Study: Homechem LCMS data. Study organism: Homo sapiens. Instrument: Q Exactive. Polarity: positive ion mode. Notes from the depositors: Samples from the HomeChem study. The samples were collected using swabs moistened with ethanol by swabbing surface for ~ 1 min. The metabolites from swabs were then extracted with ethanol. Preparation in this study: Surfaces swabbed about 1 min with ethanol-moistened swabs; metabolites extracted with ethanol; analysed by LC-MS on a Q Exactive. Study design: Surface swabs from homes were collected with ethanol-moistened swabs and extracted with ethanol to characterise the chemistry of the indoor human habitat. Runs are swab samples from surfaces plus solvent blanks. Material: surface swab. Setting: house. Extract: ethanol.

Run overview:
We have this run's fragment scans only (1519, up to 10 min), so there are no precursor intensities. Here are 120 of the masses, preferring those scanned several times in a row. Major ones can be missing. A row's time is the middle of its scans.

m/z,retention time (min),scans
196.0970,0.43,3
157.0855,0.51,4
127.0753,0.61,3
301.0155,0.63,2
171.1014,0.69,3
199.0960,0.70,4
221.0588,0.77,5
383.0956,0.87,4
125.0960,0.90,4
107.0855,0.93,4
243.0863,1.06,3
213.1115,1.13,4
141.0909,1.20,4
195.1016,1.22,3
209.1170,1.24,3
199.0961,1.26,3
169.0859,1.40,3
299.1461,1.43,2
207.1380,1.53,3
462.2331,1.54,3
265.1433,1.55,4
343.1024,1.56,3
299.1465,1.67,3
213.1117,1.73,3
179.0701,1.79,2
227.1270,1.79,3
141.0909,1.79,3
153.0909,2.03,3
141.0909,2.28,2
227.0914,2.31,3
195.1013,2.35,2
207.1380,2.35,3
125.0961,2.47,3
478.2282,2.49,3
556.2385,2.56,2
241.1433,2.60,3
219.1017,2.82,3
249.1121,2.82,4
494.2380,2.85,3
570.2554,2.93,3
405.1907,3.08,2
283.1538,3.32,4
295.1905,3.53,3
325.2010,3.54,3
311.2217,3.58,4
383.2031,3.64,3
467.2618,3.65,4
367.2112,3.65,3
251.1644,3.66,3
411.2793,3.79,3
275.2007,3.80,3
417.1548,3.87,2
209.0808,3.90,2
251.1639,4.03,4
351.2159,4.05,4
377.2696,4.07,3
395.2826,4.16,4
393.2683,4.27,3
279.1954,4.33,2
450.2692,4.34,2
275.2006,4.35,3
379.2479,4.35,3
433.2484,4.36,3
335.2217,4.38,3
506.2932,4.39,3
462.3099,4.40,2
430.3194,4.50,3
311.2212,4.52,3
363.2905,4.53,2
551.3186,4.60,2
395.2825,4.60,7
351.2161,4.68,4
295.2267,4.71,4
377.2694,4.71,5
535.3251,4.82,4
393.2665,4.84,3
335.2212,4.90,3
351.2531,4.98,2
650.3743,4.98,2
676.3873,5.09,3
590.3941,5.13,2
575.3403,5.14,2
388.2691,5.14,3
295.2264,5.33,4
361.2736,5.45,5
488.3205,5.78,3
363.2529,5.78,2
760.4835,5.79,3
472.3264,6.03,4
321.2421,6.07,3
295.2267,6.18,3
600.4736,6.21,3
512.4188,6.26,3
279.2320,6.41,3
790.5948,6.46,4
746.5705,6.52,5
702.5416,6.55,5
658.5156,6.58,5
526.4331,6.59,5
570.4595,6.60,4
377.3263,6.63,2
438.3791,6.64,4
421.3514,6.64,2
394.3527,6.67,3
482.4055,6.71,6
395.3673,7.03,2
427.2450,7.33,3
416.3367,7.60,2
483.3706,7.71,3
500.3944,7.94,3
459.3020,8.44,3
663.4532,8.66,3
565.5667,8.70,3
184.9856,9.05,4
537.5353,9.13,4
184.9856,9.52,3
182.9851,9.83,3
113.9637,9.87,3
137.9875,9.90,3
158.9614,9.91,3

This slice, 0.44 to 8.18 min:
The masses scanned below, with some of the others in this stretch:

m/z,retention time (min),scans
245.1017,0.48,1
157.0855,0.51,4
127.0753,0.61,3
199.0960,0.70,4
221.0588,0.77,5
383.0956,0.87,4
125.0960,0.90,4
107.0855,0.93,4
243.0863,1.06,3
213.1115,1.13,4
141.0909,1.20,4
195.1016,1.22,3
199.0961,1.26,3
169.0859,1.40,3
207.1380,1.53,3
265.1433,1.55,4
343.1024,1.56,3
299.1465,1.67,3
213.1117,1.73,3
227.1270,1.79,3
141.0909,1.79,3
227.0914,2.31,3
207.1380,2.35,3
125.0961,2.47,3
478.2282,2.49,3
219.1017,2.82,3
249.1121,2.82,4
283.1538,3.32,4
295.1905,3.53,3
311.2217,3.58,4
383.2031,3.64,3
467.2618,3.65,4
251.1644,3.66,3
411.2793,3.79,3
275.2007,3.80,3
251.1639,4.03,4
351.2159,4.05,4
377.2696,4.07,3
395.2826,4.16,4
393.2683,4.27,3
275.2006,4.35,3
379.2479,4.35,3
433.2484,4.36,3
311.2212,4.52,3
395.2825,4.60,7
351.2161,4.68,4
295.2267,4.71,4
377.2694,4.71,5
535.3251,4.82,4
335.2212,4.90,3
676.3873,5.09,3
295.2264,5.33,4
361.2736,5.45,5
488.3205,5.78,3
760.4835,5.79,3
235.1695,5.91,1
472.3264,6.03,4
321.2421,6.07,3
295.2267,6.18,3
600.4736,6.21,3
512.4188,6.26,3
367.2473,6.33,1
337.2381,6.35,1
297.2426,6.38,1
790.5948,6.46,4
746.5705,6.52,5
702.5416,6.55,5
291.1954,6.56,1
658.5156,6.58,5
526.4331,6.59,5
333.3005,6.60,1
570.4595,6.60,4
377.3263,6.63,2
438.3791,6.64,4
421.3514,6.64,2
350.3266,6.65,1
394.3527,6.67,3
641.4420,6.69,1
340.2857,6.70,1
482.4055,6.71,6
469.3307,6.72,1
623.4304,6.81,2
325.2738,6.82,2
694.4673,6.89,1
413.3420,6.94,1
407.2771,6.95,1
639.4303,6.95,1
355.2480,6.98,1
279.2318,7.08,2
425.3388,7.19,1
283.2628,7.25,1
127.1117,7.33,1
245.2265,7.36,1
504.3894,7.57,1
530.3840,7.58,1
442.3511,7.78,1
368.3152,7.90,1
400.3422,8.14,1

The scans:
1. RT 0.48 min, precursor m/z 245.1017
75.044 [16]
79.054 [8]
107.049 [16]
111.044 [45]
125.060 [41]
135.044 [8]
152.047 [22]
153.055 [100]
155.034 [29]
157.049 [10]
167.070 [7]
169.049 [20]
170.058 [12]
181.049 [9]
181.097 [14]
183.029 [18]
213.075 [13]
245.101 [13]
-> Ion C11H17O6+, likely [M+H]+ of C11H16O6; structure open. Confidence 0.91.
Assigned peaks: 75.044: C3H7O2+ (C8H10O4 lost); 79.054: C6H7+ (C5H10O6 lost); 107.049: C7H7O+ (C4H10O5 lost); 111.044: C6H7O2+ (C5H10O4 lost); 125.060: C7H9O2+ (C4H8O4 lost); 135.044: C8H7O2+; 152.047: C8H8O3+•; 153.055: C8H9O3+ (C3H8O3 lost); 155.034: C7H7O4+ (C4H10O2 lost); 157.049: C7H9O4+ (C4H8O2 lost); 167.070: C9H11O3+ (C2H6O3 lost); 169.049: C8H9O4+ (C3H8O2 lost); 170.058: C8H10O4+•; 181.049: C9H9O4+; 183.029: C8H7O5+; 213.075: C10H13O5+ (CH4O lost); 245.101: precursor

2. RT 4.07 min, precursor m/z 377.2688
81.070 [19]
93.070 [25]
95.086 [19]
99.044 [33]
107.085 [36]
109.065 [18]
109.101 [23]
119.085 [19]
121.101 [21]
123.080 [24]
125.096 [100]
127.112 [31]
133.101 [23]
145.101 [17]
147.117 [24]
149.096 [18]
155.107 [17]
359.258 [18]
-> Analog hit: Grindelic acid | CC1=CCC2C(C)(C)CCCC2(C)C12CCC(C)(CC(=O)O)O2 | [M+H]+ | delta +56.0262 | +C3H4O. Likely C23H36O4, observed as [M+H]+. The scaffold is a hypothesis.
Assigned peaks: 81.070: C6H9+; 93.070: C7H9+; 95.086: C7H11+; 99.044: C5H7O2+; 107.085: C8H11+; 109.101: C8H13+; 119.085: C9H11+; 145.101: C11H13+; 147.117: C11H15+; 149.096: C10H13O+; 155.107: C9H15O2+

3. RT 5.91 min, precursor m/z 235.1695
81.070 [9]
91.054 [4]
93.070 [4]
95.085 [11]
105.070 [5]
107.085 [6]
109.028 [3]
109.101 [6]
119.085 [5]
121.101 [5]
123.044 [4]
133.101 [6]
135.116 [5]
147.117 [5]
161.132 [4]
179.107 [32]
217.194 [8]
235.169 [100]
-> Ion C15H23O2+, likely [M+H]+ of C15H22O2; structure open. Confidence 0.93.
Structure candidates for C15H22O2 [M+H]+, most likely first: 3,5-Ditert-butyl-4-hydroxybenzaldehyde, CC(C)(C)c1cc(C=O)cc(C(C)(C)C)c1O, p=21%; 3,5-Di-tert-butylsalicylaldehyde, CC(C)(C)c1cc(C=O)c(O)c(C(C)(C)C)c1, p=13%; 3,5-Di-tert-butylbenzoic acid, CC(C)(C)c1cc(C(=O)O)cc(C(C)(C)C)c1, p=4%; not listed, p=62%
Assigned peaks: 81.070: C6H9+ (C9H14O2 lost); 91.054: C7H7+ (C8H16O2 lost); 93.070: C7H9+ (C8H14O2 lost); 95.085: C7H11+ (C8H12O2 lost); 105.070: C8H9+ (C7H14O2 lost); 107.085: C8H11+ (C7H12O2 lost); 109.028: C6H5O2+ (C9H18 lost); 109.101: C8H13+ (C7H10O2 lost); 119.085: C9H11+ (C6H12O2 lost); 123.044: C7H7O2+ (C8H16 lost); 135.116: C10H15+ (C5H8O2 lost); 147.117: C11H15+ (C4H8O2 lost); 161.132: C12H17+ (C3H6O2 lost); 179.107: C11H15O2+ (C4H8 lost); 235.169: precursor

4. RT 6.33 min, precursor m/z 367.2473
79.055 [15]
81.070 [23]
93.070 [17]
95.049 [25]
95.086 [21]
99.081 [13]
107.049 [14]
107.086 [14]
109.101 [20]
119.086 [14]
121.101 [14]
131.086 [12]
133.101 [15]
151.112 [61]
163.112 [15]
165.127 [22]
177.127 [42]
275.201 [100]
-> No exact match. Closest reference: FA 18:2;O3 ([M+H-H2O]+ 311.2217), shifted by +56.0262 (+C3H4O). Ion formula C21H35O5+. The scaffold is a hypothesis.
Assigned peaks: 79.055: C6H7+; 81.070: C6H9+; 93.070: C7H9+; 95.049: C6H7O+; 95.086: C7H11+; 107.086: C8H11+; 109.101: C8H13+; 119.086: C9H11+; 131.086: C10H11+; 151.112: C10H15O+; 163.112: C11H15O+; 165.127: C11H17O+; 177.127: C12H17O+ (C9H18O4 lost); 275.201: C18H27O2+ (C3H8O3 lost)

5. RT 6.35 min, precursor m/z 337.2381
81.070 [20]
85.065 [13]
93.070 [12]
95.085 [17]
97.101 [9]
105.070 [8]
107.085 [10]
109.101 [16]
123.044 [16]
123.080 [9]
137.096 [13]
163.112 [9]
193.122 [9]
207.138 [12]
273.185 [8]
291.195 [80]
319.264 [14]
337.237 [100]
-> The ion is C20H33O4+. Confidence 1.00.
Assigned peaks: 81.070: C6H9+; 85.065: C5H9O+; 93.070: C7H9+; 95.085: C7H11+; 97.101: C7H13+; 105.070: C8H9+; 107.085: C8H11+; 109.101: C8H13+; 123.044: C7H7O2+; 137.096: C9H13O+; 163.112: C11H15O+ (C9H18O3 lost); 193.122: C12H17O2+ (C8H16O2 lost); 207.138: C13H19O2+ (C7H14O2 lost); 273.185: C18H25O2+; 291.195: C18H27O3+ (C2H6O lost); 337.237: precursor

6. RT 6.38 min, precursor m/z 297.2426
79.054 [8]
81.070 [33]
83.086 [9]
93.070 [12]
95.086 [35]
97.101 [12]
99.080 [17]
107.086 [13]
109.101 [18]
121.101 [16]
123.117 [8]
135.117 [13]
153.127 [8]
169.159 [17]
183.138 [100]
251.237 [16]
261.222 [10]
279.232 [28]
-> The ion is C18H33O3+. Confidence 1.00.
Assigned peaks: 79.054: C6H7+; 81.070: C6H9+; 83.086: C6H11+; 93.070: C7H9+; 95.086: C7H11+; 97.101: C7H13+; 99.080: C6H11O+ (C12H22O2 lost); 107.086: C8H11+ (C10H22O3 lost); 109.101: C8H13+ (C10H20O3 lost); 123.117: C9H15+ (C9H18O3 lost); 135.117: C10H15+ (C8H18O3 lost); 153.127: C10H17O+ (C8H16O2 lost); 169.159: C11H21O+ (C7H12O2 lost); 183.138: C11H19O2+ (C7H14O lost); 251.237: C17H31O+ (CH2O2 lost); 261.222: C18H29O+ (2 H2O lost); 279.232: C18H31O2+ (H2O lost)

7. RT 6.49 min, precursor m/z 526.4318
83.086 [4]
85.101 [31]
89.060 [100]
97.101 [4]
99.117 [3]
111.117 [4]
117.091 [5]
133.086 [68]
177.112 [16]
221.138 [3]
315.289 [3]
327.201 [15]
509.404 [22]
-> Ion C27H60NO8+, likely [M+NH4]+ of C27H56O8; structure open. Confidence 0.96. Class: Organooxygen compounds.
Structure candidates for C27H56O8 [M+NH4]+, most likely first: CCCCCCCCCCCCCOCCOCCOCCOCCOCCOCCOCCO, p=19%; CCCCCCCCCCCC(C)OCCOCCOCCOCCOCCOCCOCCO (in silico), p=10%; not listed, p=71%
Assigned peaks: 85.101: C6H13+; 111.117: C8H15+; 117.091: C6H13O2+; 327.201: C14H31O8+ (C13H29N lost); 509.404: C27H57O8+ (NH3 lost)

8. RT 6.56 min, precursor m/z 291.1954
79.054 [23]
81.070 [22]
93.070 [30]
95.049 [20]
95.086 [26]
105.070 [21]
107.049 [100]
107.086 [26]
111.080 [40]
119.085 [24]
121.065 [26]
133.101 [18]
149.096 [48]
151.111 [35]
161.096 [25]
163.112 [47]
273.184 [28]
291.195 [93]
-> Level 3: related to FA 18:4, with +O -H2 (+13.9793 Da). Likely C18H26O3, observed as [M+H]+. The scaffold is a hypothesis.
Assigned peaks: 79.054: C6H7+; 81.070: C6H9+; 93.070: C7H9+ (C11H18O3 lost); 95.049: C6H7O+ (C12H20O2 lost); 95.086: C7H11+ (C11H16O3 lost); 105.070: C8H9+ (C10H18O3 lost); 107.049: C7H7O+ (C11H20O2 lost); 107.086: C8H11+ (C10H16O3 lost); 111.080: C7H11O+ (C11H16O2 lost); 119.085: C9H11+ (C9H16O3 lost); 121.065: C8H9O+ (C10H18O2 lost); 149.096: C10H13O+ (C8H14O2 lost); 151.111: C10H15O+ (C8H12O2 lost); 161.096: C11H13O+ (C7H14O2 lost); 163.112: C11H15O+ (C7H12O2 lost); 273.184: C18H25O2+ (H2O lost); 291.195: precursor

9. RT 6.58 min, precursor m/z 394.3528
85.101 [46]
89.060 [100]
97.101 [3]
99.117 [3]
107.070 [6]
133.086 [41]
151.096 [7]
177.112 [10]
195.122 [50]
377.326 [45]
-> Ion C21H48NO5+, likely [M+NH4]+ of C21H44O5; structure open. Confidence 0.99. Class: Organooxygen compounds.
Structure candidates for C21H44O5 [M+NH4]+, most likely first: 2-[2-[2-(2-tridecoxyethoxy)ethoxy]ethoxy]ethanol, CCCCCCCCCCCCCOCCOCCOCCOCCO, p=39%; 2-[2-[2-[2-(11-methyldodecoxy)ethoxy]ethoxy]ethoxy]ethanol, CC(C)CCCCCCCCCCOCCOCCOCCOCCO, p=11%; CCCCCCCCCC(C)CCOCCOCCOCCOCCO (in silico), p=3%; not listed, p=47%
Assigned peaks: 85.101: C6H13+; 107.070: C4H11O3+; 151.096: C6H15O4+; 195.122: C8H19O5+ (C13H29N lost); 377.326: C21H45O5+ (NH3 lost)

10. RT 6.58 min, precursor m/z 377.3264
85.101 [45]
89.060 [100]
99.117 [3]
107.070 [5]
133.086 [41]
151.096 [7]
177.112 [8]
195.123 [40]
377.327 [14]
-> Comes out with scan 9, and the two masses fit one molecule, C21H44O5, as [M+NH4]+ there and [M+H]+ here. That would make the ion C21H45O5+.
Structure candidates for C21H44O5 [M+H]+, most likely first: 2-[2-[2-(2-tridecoxyethoxy)ethoxy]ethoxy]ethanol, CCCCCCCCCCCCCOCCOCCOCCOCCO, p=43%; 2-[2-[2-[2-(11-methyldodecoxy)ethoxy]ethoxy]ethoxy]ethanol, CC(C)CCCCCCCCCCOCCOCCOCCOCCO, p=5%; not listed, p=52%
Assigned peaks: 85.101: C6H13+; 107.070: C4H11O3+; 151.096: C6H15O4+; 195.123: C8H19O5+ (C13H26 lost); 377.327: precursor

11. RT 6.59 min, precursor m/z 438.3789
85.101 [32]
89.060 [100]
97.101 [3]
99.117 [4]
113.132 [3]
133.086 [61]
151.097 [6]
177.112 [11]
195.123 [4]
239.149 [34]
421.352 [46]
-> Ion C23H52NO6+, likely [M+NH4]+ of C23H48O6; structure open. Confidence 0.99. Class: Organooxygen compounds.
Assigned peaks: 85.101: C6H13+; 151.097: C6H15O4+; 239.149: C10H23O6+ (C13H29N lost); 421.352: C23H49O6+ (NH3 lost)

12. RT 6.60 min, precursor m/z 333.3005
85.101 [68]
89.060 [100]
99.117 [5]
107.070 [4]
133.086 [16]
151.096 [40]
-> The ion is C19H41O4+. Confidence 1.00. Class: Organooxygen compounds.
Assigned peaks: 85.101: C6H13+; 99.117: C7H15+; 151.096: C6H15O4+ (C13H26 lost)

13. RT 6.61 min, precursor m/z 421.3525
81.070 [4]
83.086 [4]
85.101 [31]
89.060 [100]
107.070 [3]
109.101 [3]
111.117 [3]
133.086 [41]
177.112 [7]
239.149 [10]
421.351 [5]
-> Comes out with scan 11, and the two masses fit one molecule, C23H48O6, as [M+NH4]+ there and [M+H]+ here. The ion is then C23H49O6+.
Assigned peaks: 83.086: C6H11+; 85.101: C6H13+; 111.117: C8H15+; 239.149: C10H23O6+ (C13H26 lost); 421.351: precursor

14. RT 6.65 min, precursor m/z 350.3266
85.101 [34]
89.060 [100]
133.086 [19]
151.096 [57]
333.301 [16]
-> [M+NH4]+ of C19H40O4; a weak lead is 2-[2-(2-tridecoxyethoxy)ethoxy]ethanol, CCCCCCCCCCCCCOCCOCCOCCO or something close to it. Confidence 0.57. Class: Organooxygen compounds.
Assigned peaks: 85.101: C6H13+; 151.096: C6H15O4+ (C13H29N lost)

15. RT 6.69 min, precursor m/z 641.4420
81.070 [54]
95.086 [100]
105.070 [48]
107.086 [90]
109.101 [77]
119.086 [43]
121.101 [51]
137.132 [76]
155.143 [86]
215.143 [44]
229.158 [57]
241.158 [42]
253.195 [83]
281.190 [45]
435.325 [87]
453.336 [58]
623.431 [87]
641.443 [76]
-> The ion is C39H61O7+. Confidence 0.95.
Assigned peaks: 81.070: C6H9+; 95.086: C7H11+; 105.070: C8H9+; 107.086: C8H11+; 109.101: C8H13+; 119.086: C9H11+; 137.132: C10H17+; 155.143: C10H19O+; 215.143: C15H19O+; 229.158: C16H21O+; 241.158: C17H21O+; 253.195: C19H25+; 281.190: C20H25O+; 435.325: C30H43O2+; 453.336: C30H45O3+ (C9H16O4 lost); 623.431: C39H59O6+ (H2O lost); 641.443: precursor

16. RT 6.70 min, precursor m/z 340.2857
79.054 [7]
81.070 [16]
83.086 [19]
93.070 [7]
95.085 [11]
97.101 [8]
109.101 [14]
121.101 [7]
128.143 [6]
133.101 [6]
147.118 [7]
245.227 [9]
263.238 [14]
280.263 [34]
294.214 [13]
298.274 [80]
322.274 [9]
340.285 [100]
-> The ion is C20H38NO3+. Confidence 1.00.
Assigned peaks: 79.054: C6H7+; 81.070: C6H9+; 83.086: C6H11+; 93.070: C7H9+; 95.085: C7H11+; 97.101: C7H13+; 109.101: C8H13+; 128.143: C8H18N+; 245.227: C18H29+; 263.238: C18H31O+ (C2H7NO2 lost); 280.263: C18H34NO+ (C2H4O2 lost); 298.274: C18H36NO2+ (C2H2O lost); 322.274: C20H36NO2+ (H2O lost); 340.285: precursor

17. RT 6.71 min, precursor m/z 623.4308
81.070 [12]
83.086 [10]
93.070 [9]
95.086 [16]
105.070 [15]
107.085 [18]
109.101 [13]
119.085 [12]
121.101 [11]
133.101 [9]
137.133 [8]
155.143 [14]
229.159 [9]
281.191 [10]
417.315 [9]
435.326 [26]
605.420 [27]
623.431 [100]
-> The ion is C39H59O6+. Confidence 0.96.
Assigned peaks: 81.070: C6H9+; 83.086: C6H11+; 93.070: C7H9+; 95.086: C7H11+; 105.070: C8H9+; 107.085: C8H11+; 109.101: C8H13+; 119.085: C9H11+; 137.133: C10H17+; 155.143: C10H19O+; 229.159: C16H21O+; 281.191: C20H25O+; 417.315: C30H41O+; 435.326: C30H43O2+ (C9H16O4 lost); 605.420: C39H57O5+ (H2O lost); 623.431: precursor

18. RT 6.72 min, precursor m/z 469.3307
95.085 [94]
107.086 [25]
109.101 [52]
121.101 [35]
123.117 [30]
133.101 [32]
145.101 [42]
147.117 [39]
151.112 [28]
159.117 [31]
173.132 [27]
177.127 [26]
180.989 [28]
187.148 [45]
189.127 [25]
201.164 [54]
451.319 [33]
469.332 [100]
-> Level 3: related to the [M+H]+ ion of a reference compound, CC(=CCCC(C)C1CCC2(C)C3=CCC4C(C)(C)C(=O)CCC4(C)C3CCC12C)C(=O)O, with +O -H2 (+13.9793 Da). That gives C30H44O4 ([M+H]+). The formula is firmer than the structure.
Assigned peaks: 95.085: C7H11+; 107.086: C8H11+; 109.101: C8H13+; 123.117: C9H15+; 145.101: C11H13+; 147.117: C11H15+; 151.112: C10H15O+; 159.117: C12H15+; 173.132: C13H17+; 177.127: C12H17O+; 187.148: C14H19+; 189.127: C13H17O+; 201.164: C15H21+; 451.319: C30H43O3+ (H2O lost); 469.332: precursor

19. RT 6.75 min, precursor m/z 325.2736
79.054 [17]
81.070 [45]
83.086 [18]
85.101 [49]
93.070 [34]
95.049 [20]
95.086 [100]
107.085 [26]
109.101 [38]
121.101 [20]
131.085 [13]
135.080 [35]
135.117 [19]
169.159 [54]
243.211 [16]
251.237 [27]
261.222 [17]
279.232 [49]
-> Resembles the [M+H-H2O]+ spectrum of 8-hydroxy-8-(3-octyloxiran-2-yl)octanoic acid (CCCCCCCCC1OC1C(O)CCCCCCC(=O)O, m/z 297.2424); the precursor differs by +C2H4. Ion formula C20H37O3+. The scaffold is a hypothesis.
Assigned peaks: 79.054: C6H7+; 81.070: C6H9+; 83.086: C6H11+; 85.101: C6H13+; 93.070: C7H9+; 95.086: C7H11+; 107.085: C8H11+; 109.101: C8H13+; 131.085: C10H11+; 135.117: C10H15+ (C10H22O3 lost); 169.159: C11H21O+ (C9H16O2 lost); 243.211: C18H27+; 251.237: C17H31O+ (C3H6O2 lost); 261.222: C18H29O+; 279.232: C18H31O2+ (C2H6O lost)

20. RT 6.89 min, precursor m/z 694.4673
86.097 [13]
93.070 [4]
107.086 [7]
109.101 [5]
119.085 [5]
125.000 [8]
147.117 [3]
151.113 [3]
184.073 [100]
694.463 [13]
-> The ion is C35H69NO10P+. Confidence 0.99. Class: Glycerophospholipids.
Assigned peaks: 86.097: C5H12N+; 93.070: C7H9+; 107.086: C8H11+; 109.101: C8H13+; 119.085: C9H11+; 125.000: C2H6O4P+; 184.073: C5H15NO4P+; 694.463: precursor

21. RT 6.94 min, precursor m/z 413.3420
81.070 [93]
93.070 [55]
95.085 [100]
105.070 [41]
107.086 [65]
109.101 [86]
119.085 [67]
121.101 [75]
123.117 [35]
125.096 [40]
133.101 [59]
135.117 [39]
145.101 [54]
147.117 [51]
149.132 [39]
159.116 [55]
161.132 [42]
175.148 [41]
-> Tentative composition C28H45O2+. Confidence 0.76.
Assigned peaks: 81.070: C6H9+; 93.070: C7H9+; 95.085: C7H11+; 105.070: C8H9+; 107.086: C8H11+; 109.101: C8H13+; 119.085: C9H11+; 123.117: C9H15+; 135.117: C10H15+; 145.101: C11H13+; 147.117: C11H15+; 149.132: C11H17+; 159.116: C12H15+; 161.132: C12H17+; 175.148: C13H19+

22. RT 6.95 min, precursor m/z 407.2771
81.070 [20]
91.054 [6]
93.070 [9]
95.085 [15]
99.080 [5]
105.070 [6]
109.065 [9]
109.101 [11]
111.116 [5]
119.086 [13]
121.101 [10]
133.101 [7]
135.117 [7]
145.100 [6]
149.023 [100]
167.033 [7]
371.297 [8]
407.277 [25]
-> Ion C24H39O5+, likely [M+H]+ of C24H38O5; structure open. Confidence 0.92.
Assigned peaks: 81.070: C6H9+; 91.054: C7H7+; 93.070: C7H9+; 95.085: C7H11+; 99.080: C6H11O+; 105.070: C8H9+; 109.065: C7H9O+; 109.101: C8H13+; 111.116: C8H15+; 119.086: C9H11+; 135.117: C10H15+; 145.100: C11H13+; 149.023: C8H5O3+; 167.033: C8H7O4+; 407.277: precursor

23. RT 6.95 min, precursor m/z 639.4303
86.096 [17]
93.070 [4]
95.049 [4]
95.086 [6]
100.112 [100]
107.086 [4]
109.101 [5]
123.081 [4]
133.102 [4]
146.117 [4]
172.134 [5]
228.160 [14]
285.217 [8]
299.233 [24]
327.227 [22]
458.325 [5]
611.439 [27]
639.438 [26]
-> Ion C33H59N4O8+, likely [M+H]+ of C33H58N4O8; structure open. Confidence 0.96. Class: Peptidomimetics.
Assigned peaks: 86.096: C5H12N+; 93.070: C7H9+; 95.049: C6H7O+; 95.086: C7H11+; 100.112: C6H14N+; 107.086: C8H11+; 109.101: C8H13+; 172.134: C9H18NO2+; 228.160: C12H22NO3+; 285.217: C15H29N2O3+; 299.233: C16H31N2O3+; 327.227: C17H31N2O4+; 611.439: C32H59N4O7+ (CO lost); 639.438: precursor

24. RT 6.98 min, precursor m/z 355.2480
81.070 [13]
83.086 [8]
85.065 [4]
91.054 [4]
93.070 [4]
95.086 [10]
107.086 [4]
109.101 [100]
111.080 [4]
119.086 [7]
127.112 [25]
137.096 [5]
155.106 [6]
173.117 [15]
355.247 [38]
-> The ion is C20H35O5+. Confidence 0.97.
Assigned peaks: 81.070: C6H9+; 83.086: C6H11+; 85.065: C5H9O+; 93.070: C7H9+; 95.086: C7H11+; 109.101: C8H13+; 119.086: C9H11+; 127.112: C8H15O+; 137.096: C9H13O+; 155.106: C9H15O2+; 173.117: C9H17O3+ (C11H18O2 lost); 355.247: precursor

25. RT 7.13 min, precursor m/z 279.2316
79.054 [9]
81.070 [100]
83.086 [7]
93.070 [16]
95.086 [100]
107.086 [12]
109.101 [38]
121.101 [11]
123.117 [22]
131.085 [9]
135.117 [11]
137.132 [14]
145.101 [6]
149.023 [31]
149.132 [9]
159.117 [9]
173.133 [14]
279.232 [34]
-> C18H30O2, seen as [M+H]+: FA 18:3. (fatty acid).
Assigned peaks: 79.054: C6H7+; 81.070: C6H9+ (C12H22O2 lost); 83.086: C6H11+ (C12H20O2 lost); 93.070: C7H9+ (C11H22O2 lost); 95.086: C7H11+ (C11H20O2 lost); 107.086: C8H11+ (C10H20O2 lost); 109.101: C8H13+ (C10H18O2 lost); 123.117: C9H15+ (C9H16O2 lost); 131.085: C10H11+; 135.117: C10H15+ (C8H16O2 lost); 137.132: C10H17+ (C8H14O2 lost); 145.101: C11H13+; 149.132: C11H17+ (C7H14O2 lost); 279.232: precursor

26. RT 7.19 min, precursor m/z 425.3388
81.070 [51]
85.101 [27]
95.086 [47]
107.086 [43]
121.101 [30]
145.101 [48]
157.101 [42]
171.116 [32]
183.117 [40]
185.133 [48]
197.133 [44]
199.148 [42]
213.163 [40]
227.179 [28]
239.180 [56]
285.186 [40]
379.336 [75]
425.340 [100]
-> The ion is C29H45O2+. Confidence 0.93.
Assigned peaks: 81.070: C6H9+; 85.101: C6H13+; 95.086: C7H11+; 107.086: C8H11+; 145.101: C11H13+; 157.101: C12H13+; 171.116: C13H15+; 183.117: C14H15+; 185.133: C14H17+; 197.133: C15H17+; 199.148: C15H19+; 213.163: C16H21+; 227.179: C17H23+ (C12H22O2 lost); 239.180: C18H23+ (C11H22O2 lost); 285.186: C19H25O2+ (C10H20 lost); 379.336: C28H43+ (CH2O2 lost); 425.340: precursor

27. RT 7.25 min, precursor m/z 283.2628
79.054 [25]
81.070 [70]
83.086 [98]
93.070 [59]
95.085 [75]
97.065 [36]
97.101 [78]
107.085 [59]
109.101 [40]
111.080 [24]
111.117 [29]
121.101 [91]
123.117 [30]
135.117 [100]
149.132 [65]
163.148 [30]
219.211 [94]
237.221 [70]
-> Level 3: C18H34O2 | [M+H]+ | FA 18:1 or isomer. Compound class: fatty acid.
Assigned peaks: 79.054: C6H7+; 81.070: C6H9+; 83.086: C6H11+; 93.070: C7H9+; 95.085: C7H11+ (C11H24O2 lost); 97.065: C6H9O+ (C12H26O lost); 97.101: C7H13+ (C11H22O2 lost); 107.085: C8H11+; 109.101: C8H13+ (C10H22O2 lost); 111.080: C7H11O+ (C11H24O lost); 111.117: C8H15+ (C10H20O2 lost); 123.117: C9H15+ (C9H20O2 lost); 135.117: C10H15+; 149.132: C11H17+; 219.211: C16H27+

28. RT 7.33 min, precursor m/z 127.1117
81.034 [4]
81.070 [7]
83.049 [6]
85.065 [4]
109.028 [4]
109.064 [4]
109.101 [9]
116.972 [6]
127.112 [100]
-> Ion C8H15O+, likely [M+H]+ of C8H14O; structure open. Confidence 0.95.
Structure candidates for C8H14O [M+H]+, most likely first: sulcatone, CC(=O)CCC=C(C)C, p=11%; not listed, p=89%
Assigned peaks: 81.070: C6H9+ (C2H6O lost); 83.049: C5H7O+ (C3H8 lost); 85.065: C5H9O+ (C3H6 lost); 109.101: C8H13+ (H2O lost); 127.112: precursor

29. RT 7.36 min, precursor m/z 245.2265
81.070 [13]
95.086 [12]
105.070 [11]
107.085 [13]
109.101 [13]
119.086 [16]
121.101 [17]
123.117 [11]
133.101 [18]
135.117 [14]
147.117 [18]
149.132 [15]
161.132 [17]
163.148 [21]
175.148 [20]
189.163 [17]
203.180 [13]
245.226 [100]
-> The ion is C18H29+. Confidence 1.00.
Assigned peaks: 81.070: C6H9+ (C12H20 lost); 95.086: C7H11+ (C11H18 lost); 105.070: C8H9+ (C10H20 lost); 107.085: C8H11+ (C10H18 lost); 109.101: C8H13+ (C10H16 lost); 119.086: C9H11+ (C9H18 lost); 123.117: C9H15+ (C9H14 lost); 135.117: C10H15+ (C8H14 lost); 147.117: C11H15+ (C7H14 lost); 149.132: C11H17+ (C7H12 lost); 161.132: C12H17+ (C6H12 lost); 163.148: C12H19+ (C6H10 lost); 175.148: C13H19+ (C5H10 lost); 189.163: C14H21+ (C4H8 lost); 203.180: C15H23+ (C3H6 lost); 245.226: precursor

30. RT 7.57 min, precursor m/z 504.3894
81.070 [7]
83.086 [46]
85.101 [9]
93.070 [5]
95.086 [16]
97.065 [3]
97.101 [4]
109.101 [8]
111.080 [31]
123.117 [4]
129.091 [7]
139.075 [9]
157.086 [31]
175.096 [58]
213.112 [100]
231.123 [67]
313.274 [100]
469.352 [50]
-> Ion C27H54NO7+, likely [M+NH4]+ of C27H50O7; structure open. Confidence 1.00. Class: Glycerolipids.
Assigned peaks: 81.070: C6H9+; 83.086: C6H11+; 85.101: C6H13+; 93.070: C7H9+; 95.086: C7H11+; 97.101: C7H13+; 109.101: C8H13+; 111.080: C7H11O+; 129.091: C7H13O2+; 139.075: C8H11O2+; 157.086: C8H13O3+; 175.096: C8H15O4+; 213.112: C11H17O4+; 231.123: C11H19O5+; 313.274: C19H37O3+ (C8H17NO4 lost); 469.352: C27H49O6+ (H2O + NH3 lost)

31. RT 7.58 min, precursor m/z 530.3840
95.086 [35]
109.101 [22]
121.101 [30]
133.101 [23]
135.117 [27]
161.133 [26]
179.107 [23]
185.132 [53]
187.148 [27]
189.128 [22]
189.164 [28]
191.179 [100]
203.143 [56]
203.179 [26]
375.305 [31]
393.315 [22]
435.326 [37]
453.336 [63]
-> The ion is C32H52NO5+. Confidence 0.98.
Assigned peaks: 95.086: C7H11+; 109.101: C8H13+; 135.117: C10H15+; 161.133: C12H17+; 179.107: C11H15O2+; 185.132: C14H17+; 187.148: C14H19+; 189.128: C13H17O+; 189.164: C14H21+; 191.179: C14H23+; 203.143: C14H19O+; 203.179: C15H23+; 393.315: C28H41O+ (C4H11NO4 lost); 435.326: C30H43O2+; 453.336: C30H45O3+ (C2H7NO2 lost)

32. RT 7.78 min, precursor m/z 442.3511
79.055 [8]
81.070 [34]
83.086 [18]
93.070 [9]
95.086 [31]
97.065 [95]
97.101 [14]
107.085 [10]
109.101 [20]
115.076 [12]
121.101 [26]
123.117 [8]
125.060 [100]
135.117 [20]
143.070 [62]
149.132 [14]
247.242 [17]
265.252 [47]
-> Ion C25H48NO5+, likely [M+NH4]+ of C25H44O5; structure open. Confidence 0.99.
Assigned peaks: 79.055: C6H7+; 81.070: C6H9+; 83.086: C6H11+; 93.070: C7H9+; 95.086: C7H11+; 97.065: C6H9O+; 97.101: C7H13+; 107.085: C8H11+; 109.101: C8H13+; 115.076: C6H11O2+; 123.117: C9H15+; 125.060: C7H9O2+; 135.117: C10H15+; 143.070: C7H11O3+; 149.132: C11H17+; 247.242: C18H31+ (C7H17NO5 lost); 265.252: C18H33O+ (C7H15NO4 lost)

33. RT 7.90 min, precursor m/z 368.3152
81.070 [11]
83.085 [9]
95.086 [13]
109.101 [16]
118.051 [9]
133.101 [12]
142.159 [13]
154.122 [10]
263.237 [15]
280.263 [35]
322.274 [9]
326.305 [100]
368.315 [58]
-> Tentative composition C22H42NO3+. Confidence 0.81.
Assigned peaks: 81.070: C6H9+; 83.085: C6H11+; 95.086: C7H11+; 109.101: C8H13+; 142.159: C9H20N+; 154.122: C9H16NO+; 263.237: C18H31O+ (C4H11NO2 lost); 280.263: C18H34NO+ (C4H8O2 lost); 322.274: C20H36NO2+ (C2H6O lost); 326.305: C20H40NO2+ (C2H2O lost); 368.315: precursor

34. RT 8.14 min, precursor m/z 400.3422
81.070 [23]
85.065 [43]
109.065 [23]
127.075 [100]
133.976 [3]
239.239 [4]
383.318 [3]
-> The ion is C23H46NO4+. Confidence 0.99.
Assigned peaks: 81.070: C6H9+; 85.065: C5H9O+; 109.065: C7H9O+; 127.075: C7H11O2+

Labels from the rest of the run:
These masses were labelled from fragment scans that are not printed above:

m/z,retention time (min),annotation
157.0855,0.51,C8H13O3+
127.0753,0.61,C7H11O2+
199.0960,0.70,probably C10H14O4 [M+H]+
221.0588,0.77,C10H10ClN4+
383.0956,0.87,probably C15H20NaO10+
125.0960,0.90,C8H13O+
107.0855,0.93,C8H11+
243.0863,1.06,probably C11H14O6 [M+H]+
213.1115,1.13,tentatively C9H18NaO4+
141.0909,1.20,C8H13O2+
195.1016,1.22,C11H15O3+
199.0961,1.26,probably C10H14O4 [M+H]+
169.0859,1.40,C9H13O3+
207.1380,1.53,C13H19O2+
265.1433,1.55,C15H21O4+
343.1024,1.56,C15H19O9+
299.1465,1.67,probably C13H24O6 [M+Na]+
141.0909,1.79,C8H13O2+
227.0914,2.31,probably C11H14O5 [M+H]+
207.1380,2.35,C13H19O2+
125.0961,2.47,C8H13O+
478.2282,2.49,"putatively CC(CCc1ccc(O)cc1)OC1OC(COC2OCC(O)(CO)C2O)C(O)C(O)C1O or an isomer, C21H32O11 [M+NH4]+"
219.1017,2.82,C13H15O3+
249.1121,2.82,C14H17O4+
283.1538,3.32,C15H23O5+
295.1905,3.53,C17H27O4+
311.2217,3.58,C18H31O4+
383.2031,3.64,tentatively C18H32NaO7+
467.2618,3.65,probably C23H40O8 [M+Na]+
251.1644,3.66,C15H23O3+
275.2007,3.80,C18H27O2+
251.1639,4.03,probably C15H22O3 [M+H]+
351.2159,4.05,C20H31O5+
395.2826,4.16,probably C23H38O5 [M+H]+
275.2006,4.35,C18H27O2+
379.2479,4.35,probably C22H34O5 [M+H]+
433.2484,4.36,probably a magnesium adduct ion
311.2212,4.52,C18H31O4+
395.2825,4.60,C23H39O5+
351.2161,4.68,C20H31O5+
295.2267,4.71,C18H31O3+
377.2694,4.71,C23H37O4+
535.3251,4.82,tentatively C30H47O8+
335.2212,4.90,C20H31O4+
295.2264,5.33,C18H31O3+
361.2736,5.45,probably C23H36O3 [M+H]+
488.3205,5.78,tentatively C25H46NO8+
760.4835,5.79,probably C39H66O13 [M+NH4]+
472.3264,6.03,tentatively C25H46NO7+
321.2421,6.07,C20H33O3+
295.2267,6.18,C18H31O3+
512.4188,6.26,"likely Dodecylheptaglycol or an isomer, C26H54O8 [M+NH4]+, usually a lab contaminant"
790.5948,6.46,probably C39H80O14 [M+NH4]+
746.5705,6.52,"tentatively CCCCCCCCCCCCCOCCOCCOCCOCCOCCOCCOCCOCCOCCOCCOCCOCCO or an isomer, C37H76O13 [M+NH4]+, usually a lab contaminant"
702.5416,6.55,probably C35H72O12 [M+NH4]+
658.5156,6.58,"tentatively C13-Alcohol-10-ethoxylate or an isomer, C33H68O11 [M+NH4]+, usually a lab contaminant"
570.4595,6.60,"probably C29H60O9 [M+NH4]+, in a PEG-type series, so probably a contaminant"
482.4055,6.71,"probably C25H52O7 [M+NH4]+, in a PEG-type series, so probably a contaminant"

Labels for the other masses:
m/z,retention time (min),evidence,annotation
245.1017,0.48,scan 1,probably C11H16O6 [M+H]+
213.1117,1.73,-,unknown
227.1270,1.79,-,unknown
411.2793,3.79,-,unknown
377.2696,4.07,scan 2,probably C23H36O4 [M+H]+
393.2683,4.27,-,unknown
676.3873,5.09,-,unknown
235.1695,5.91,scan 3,probably C15H22O2 [M+H]+
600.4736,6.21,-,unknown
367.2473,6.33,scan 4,C21H35O5+
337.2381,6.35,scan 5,C20H33O4+
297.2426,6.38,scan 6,C18H33O3+
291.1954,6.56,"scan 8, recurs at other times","probably C18H26O3 [M+H]+ (perhaps background, or a peak's tail)"
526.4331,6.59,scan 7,"probably C27H56O8 [M+NH4]+, in a PEG-type series, so probably a contaminant"
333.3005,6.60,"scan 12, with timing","probably [M+H]+ of the molecule that gives 350.3266 (tentatively 2-[2-(2-tridecoxyethoxy)ethoxy]ethanol or an isomer), usually a lab contaminant"
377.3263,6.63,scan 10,probably C21H44O5 [M+H]+
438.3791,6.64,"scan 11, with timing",probably [M+NH4]+ of the molecule that gives 421.3514 (C23H48O6)
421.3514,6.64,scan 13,probably C23H48O6 [M+H]+
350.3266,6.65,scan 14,"tentatively 2-[2-(2-tridecoxyethoxy)ethoxy]ethanol or an isomer, C19H40O4 [M+NH4]+, usually a lab contaminant"
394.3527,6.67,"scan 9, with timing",probably [M+NH4]+ of the molecule that gives 377.3263 (C21H44O5)
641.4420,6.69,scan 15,C39H61O7+
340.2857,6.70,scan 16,C20H38NO3+
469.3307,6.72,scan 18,probably C30H44O4 [M+H]+
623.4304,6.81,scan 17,C39H59O6+
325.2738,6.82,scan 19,C20H37O3+
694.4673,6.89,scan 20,C35H69NO10P+
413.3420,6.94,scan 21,tentatively C28H45O2+
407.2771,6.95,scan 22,probably C24H38O5 [M+H]+
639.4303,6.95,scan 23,probably C33H58N4O8 [M+H]+
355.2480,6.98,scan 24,C20H35O5+
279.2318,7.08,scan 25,"putatively FA 18:3, C18H30O2 [M+H]+"
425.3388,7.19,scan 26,C29H45O2+
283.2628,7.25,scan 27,"tentatively FA 18:1 or an isomer, C18H34O2 [M+H]+"
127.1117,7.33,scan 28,probably C8H14O [M+H]+
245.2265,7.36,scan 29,C18H29+
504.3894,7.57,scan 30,probably C27H50O7 [M+NH4]+
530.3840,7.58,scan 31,C32H52NO5+
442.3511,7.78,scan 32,probably C25H44O5 [M+NH4]+
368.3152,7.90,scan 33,tentatively C22H42NO3+
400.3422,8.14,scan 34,C23H46NO4+

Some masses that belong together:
- At 6.63 min, 2 masses probably come from one molecule, C21H44O5: 377.3263 [M+H]+ and 394.3527 [M+NH4]+.
- At 6.64 min, 2 masses probably come from one molecule, C23H48O6: 421.3514 [M+H]+ and 438.3791 [M+NH4]+.
- At 6.65 min, 2 masses probably come from one molecule, tentatively 2-[2-(2-tridecoxyethoxy)ethoxy]ethanol or an isomer (C19H40O4), usually a lab contaminant: 350.3266 [M+NH4]+ and 333.3005 [M+H]+.